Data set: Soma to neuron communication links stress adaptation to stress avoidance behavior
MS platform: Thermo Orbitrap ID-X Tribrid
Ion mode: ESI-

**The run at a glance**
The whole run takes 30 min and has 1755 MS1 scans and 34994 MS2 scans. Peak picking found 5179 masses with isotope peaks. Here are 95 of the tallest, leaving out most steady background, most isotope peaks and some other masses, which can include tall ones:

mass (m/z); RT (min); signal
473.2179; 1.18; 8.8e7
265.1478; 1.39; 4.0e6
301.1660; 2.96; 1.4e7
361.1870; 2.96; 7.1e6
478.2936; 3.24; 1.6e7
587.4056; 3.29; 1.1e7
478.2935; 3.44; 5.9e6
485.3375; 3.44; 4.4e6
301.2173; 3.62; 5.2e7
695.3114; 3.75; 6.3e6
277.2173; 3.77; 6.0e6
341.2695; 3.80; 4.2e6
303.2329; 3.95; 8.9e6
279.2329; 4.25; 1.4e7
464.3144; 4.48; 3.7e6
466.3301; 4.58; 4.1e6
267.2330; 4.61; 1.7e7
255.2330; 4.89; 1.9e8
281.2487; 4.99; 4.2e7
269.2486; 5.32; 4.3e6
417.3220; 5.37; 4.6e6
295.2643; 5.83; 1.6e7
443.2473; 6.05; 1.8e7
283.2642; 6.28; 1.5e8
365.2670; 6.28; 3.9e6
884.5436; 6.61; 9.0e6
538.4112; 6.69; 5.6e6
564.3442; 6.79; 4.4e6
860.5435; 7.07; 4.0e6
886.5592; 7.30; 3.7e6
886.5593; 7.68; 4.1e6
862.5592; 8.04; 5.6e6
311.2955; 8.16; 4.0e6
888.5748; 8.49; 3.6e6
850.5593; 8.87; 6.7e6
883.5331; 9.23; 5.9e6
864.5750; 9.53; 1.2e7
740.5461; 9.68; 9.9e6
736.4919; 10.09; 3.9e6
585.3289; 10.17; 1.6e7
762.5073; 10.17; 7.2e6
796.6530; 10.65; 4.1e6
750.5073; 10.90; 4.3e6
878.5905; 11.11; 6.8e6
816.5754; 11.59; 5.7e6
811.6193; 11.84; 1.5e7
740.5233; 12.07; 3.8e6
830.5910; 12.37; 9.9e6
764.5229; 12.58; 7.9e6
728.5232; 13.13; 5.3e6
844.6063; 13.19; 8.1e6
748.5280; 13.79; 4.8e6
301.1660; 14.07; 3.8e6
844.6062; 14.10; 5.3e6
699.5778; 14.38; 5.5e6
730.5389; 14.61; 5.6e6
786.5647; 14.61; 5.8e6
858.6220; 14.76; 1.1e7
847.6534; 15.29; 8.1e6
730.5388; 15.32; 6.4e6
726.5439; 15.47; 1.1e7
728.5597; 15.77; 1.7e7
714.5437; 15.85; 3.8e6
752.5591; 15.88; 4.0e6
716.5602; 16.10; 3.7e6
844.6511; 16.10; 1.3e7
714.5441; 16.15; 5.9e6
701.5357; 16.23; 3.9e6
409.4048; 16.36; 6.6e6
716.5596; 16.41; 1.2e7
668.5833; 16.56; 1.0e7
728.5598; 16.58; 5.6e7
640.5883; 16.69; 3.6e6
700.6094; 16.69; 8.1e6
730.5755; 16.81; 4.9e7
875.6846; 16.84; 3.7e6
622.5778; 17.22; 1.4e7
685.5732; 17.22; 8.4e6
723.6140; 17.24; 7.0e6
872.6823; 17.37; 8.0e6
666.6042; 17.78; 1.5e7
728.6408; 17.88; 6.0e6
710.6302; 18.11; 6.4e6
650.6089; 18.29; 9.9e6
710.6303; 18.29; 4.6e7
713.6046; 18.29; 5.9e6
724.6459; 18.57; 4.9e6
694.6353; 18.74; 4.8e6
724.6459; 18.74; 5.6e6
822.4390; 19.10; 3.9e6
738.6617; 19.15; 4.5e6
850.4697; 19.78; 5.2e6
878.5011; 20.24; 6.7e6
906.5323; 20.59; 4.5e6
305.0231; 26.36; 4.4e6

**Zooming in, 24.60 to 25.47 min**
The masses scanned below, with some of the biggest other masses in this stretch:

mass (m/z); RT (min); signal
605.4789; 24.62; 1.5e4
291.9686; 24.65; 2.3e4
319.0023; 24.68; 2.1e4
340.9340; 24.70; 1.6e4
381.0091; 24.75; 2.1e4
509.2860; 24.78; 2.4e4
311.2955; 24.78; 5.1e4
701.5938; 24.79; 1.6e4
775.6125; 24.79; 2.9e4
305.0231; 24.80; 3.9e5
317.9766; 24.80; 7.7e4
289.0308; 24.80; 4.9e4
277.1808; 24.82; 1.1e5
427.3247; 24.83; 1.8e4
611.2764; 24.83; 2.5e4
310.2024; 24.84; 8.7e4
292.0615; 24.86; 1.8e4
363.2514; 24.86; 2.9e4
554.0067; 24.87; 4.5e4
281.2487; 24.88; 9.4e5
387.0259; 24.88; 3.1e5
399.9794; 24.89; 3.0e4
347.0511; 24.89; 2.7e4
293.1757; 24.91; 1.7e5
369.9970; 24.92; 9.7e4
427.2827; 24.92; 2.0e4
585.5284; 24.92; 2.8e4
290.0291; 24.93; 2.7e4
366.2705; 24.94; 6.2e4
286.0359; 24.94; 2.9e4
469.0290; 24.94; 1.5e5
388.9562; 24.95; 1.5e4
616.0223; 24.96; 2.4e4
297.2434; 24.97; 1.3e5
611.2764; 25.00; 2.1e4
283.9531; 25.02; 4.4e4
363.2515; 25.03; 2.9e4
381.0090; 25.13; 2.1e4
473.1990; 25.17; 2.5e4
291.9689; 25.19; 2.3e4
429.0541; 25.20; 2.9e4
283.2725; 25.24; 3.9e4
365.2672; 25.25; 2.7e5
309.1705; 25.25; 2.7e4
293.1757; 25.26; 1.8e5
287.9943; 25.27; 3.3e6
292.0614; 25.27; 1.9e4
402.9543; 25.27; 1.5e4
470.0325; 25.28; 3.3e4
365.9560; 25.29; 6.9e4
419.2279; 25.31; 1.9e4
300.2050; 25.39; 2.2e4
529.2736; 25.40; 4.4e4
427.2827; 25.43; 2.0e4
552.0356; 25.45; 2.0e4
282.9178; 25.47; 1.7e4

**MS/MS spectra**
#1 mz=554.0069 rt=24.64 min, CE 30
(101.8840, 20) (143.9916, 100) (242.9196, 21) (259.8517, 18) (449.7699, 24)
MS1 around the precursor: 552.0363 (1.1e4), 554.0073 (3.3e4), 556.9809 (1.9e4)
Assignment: Reads as inorganic or metal-containing ion. Estimated probability 0.65.

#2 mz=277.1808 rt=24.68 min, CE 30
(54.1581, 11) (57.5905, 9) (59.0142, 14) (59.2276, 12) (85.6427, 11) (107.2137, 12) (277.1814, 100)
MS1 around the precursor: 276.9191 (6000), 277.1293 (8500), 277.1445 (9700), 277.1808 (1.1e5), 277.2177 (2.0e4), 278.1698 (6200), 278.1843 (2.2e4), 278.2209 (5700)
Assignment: Composition C17H25O3-; not identified further. This scan alone may not settle the call.

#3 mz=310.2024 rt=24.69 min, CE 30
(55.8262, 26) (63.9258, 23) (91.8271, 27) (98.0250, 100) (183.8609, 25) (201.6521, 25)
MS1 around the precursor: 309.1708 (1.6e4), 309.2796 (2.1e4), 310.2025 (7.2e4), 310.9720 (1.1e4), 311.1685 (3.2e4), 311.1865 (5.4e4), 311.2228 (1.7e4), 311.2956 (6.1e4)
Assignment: Composition C17H28NO4-; not identified further. This scan alone may not settle the call. Some main peaks are unassigned, so the spectrum may be mixed.

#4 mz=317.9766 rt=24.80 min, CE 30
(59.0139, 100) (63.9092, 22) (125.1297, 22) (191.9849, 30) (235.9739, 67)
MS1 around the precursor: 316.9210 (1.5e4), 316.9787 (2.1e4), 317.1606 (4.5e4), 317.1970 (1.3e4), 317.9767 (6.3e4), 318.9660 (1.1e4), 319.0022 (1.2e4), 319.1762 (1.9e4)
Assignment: Probably not a sample metabolite as such: salt cluster ion, C6H11NO8PNaK-. This scan alone may not settle the call. Estimated probability 0.93.

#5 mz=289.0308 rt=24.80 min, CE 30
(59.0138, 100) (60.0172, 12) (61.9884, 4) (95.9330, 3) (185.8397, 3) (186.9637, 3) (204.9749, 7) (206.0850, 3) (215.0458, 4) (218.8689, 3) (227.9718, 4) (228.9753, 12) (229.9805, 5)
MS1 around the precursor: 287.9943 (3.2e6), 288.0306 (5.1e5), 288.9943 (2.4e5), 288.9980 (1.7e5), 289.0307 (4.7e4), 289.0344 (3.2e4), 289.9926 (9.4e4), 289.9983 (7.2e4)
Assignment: Unassigned. The spectrum may be mixed.

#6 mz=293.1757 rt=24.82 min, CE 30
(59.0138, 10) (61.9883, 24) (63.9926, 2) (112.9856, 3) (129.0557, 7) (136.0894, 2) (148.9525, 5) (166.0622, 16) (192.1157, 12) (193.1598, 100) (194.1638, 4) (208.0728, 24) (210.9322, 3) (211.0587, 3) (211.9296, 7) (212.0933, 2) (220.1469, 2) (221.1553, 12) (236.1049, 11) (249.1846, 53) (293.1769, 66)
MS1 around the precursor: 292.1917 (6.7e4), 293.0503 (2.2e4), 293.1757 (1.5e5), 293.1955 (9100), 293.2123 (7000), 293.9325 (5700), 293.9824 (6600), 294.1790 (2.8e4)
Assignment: Composition C17H25O4-; not identified further. This scan alone may not settle the call. Estimated probability 0.97.
Peak assignments:
m/z 293.1769 C17H25O4- precursor
m/z 236.1049 C13H16O4-•
m/z 221.1553 C14H21O2-
m/z 193.1598 C13H21O-
m/z 192.1157 C12H16O2-•
m/z 129.0557 C6H9O3-
m/z 59.0138 C2H3O2-

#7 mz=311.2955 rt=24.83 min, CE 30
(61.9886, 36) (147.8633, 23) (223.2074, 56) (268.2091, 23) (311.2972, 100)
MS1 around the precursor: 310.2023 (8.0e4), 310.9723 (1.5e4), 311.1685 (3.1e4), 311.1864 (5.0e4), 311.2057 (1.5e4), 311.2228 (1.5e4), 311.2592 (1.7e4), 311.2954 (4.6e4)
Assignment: Ion formula probably C20H39O2-. The spectrum may be mixed.

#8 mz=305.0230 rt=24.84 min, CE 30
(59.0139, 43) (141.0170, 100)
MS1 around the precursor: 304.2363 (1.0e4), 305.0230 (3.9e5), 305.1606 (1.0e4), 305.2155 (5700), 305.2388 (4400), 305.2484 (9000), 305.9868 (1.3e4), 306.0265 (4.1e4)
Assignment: Probably not a sample metabolite as such: salt cluster ion, C8H12O8Na3-. Estimated probability 0.97.

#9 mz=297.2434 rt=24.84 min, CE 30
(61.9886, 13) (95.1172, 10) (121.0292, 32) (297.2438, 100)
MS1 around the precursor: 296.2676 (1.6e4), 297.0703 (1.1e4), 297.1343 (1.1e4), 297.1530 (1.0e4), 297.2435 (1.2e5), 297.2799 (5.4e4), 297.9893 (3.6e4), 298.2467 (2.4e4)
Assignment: Ion formula probably C18H33O3-. The spectrum may be mixed.

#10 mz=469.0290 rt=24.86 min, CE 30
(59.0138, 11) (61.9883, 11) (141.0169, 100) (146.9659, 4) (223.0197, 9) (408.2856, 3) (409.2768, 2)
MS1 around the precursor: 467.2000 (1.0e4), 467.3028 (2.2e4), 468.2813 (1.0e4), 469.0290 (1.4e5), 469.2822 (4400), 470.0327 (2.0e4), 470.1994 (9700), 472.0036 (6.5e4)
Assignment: Probably not a sample metabolite as such: salt cluster ion, C12H18O12Na5-. Estimated probability 0.92.

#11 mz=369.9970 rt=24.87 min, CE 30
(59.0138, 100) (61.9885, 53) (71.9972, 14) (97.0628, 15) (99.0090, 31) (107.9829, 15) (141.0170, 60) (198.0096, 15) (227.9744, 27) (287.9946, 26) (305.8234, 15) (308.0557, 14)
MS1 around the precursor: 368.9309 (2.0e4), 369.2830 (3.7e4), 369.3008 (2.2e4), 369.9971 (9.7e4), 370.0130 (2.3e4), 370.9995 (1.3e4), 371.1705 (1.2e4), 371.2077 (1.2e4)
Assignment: Probably not a sample metabolite as such: magnesium adduct ion, MgC16H9NO6Cl-. Estimated probability 0.51. The spectrum may be mixed.

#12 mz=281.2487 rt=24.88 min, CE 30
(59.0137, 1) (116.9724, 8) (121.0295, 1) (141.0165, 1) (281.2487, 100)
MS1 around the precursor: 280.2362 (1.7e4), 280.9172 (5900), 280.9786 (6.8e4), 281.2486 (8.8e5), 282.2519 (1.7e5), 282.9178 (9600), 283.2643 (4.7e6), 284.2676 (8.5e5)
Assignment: Ion formula probably C18H33O2-.

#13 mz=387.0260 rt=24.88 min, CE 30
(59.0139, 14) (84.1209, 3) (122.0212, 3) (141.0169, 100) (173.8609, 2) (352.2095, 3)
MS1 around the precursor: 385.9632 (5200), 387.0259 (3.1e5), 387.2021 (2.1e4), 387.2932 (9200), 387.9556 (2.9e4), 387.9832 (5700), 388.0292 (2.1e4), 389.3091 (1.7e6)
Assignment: Probably not a sample metabolite as such: salt cluster ion, C10H15O10Na4-. Estimated probability 0.87.

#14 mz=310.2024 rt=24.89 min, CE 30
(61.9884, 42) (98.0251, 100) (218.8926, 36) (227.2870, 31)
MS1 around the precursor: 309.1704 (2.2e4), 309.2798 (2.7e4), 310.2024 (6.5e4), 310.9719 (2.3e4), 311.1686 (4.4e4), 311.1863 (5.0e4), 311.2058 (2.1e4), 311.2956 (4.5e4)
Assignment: Ion formula probably C17H28NO4-. This scan alone may not settle the call. Estimated probability 0.84.
Peak assignments:
m/z 98.0251 C4H4NO2-

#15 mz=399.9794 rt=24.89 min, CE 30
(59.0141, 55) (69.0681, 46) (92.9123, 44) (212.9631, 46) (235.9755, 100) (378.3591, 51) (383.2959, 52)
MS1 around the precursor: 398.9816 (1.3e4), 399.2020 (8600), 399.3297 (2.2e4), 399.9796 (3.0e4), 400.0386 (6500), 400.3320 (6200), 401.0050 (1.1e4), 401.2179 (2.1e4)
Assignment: Probably not a sample metabolite as such: salt cluster ion, C8H14NO10PNa2K-. This scan alone may not settle the call. Estimated probability 0.79. The spectrum may be mixed.

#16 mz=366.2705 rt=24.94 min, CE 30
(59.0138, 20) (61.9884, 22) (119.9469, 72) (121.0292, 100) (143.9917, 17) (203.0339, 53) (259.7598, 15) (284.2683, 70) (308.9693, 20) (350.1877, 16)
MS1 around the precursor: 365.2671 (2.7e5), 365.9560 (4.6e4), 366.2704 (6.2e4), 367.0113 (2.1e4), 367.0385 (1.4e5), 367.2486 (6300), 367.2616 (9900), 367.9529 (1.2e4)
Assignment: No confident match or formula. The spectrum may be mixed.

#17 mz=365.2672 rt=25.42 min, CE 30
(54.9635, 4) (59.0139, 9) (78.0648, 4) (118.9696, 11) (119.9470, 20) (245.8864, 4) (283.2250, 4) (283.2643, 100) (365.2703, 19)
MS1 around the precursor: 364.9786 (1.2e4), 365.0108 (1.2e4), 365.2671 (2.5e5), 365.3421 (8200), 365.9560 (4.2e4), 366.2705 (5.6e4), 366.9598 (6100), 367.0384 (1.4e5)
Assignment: Ion formula probably C20H38NaO4-. Another ion of the same compound would help confirm this. Estimated probability 0.87.
Peak assignments:
m/z 365.2703 C20H38NaO4- precursor
m/z 283.2643 C18H35O2-
m/z 283.2250 C15H32NaO3-
m/z 59.0139 C2H3O2-

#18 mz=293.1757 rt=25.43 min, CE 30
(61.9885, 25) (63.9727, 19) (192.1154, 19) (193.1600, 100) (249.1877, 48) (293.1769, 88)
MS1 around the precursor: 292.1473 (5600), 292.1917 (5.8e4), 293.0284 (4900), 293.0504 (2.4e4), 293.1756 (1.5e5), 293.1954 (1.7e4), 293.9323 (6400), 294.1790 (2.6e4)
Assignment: Composition C17H25O4-; not identified further. This scan alone may not settle the call. Estimated probability 0.98.
Peak assignments:
m/z 293.1769 C17H25O4- precursor
m/z 193.1600 C13H21O-
m/z 192.1154 C12H16O2-•

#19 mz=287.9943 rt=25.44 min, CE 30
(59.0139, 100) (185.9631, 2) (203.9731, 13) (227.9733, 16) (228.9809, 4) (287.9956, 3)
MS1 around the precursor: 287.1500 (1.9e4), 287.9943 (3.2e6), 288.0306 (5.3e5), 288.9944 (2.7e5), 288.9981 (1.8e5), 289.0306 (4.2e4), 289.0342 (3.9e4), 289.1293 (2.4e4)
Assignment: Precursor loses C2H4O2 to 227.9733. Candidate ion formulas, none certain: C8H8N3O5P2- 0.73. If right, neutral C8H9N3O5P2, [M-H]-. Under C8H8N3O5P2-: assigned ions: 227.9733 C6H4N3O3P2-, 203.9731 C4H4N3O3P2-, 59.0139 C2H3O2-.

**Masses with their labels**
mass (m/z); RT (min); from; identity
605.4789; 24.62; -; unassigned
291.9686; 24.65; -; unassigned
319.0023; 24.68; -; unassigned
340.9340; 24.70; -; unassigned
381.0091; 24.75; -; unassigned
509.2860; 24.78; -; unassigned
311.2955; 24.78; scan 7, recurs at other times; tentatively C20H39O2- (the spectrum may be mixed) (perhaps background, or a peak's tail)
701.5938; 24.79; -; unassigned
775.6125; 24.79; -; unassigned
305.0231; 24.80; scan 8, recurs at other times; probably a salt cluster ion (perhaps background, or a peak's tail)
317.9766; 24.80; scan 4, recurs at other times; probably a salt cluster ion (perhaps background, or a peak's tail)
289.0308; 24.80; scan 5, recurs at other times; unassigned (perhaps background, or a peak's tail)
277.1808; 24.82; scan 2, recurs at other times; probably C17H25O3- (perhaps background, or a peak's tail)
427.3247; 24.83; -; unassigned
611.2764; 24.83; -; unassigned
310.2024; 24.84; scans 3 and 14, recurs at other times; probably C17H28NO4- (the spectrum may be mixed) (perhaps background, or a peak's tail)
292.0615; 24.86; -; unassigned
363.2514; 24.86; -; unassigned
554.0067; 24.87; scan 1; probably an inorganic or metal-containing ion
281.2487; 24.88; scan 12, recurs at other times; tentatively C18H33O2- (perhaps background, or a peak's tail)
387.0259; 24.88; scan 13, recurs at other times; probably a salt cluster ion (perhaps background, or a peak's tail)
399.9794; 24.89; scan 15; probably a salt cluster ion
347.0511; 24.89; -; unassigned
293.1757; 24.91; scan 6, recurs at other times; probably C17H25O4- (perhaps background, or a peak's tail)
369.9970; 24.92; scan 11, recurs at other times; probably a magnesium adduct ion (perhaps background, or a peak's tail)
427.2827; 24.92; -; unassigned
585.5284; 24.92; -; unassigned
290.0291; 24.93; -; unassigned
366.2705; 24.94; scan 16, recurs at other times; unassigned (perhaps background, or a peak's tail)
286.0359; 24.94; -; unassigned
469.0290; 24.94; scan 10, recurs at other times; probably a salt cluster ion (perhaps background, or a peak's tail)
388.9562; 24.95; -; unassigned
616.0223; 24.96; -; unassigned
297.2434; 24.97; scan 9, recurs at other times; tentatively C18H33O3- (the spectrum may be mixed) (perhaps background, or a peak's tail)
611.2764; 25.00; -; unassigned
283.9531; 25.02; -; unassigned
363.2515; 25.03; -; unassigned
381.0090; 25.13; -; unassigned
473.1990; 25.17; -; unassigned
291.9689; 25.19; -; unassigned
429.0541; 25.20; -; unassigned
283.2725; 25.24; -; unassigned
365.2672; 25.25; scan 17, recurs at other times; tentatively C20H38NaO4- (perhaps background, or a peak's tail)
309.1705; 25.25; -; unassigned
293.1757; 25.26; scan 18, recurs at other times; probably C17H25O4- (perhaps background, or a peak's tail)
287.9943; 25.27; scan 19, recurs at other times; unassigned (perhaps background, or a peak's tail)
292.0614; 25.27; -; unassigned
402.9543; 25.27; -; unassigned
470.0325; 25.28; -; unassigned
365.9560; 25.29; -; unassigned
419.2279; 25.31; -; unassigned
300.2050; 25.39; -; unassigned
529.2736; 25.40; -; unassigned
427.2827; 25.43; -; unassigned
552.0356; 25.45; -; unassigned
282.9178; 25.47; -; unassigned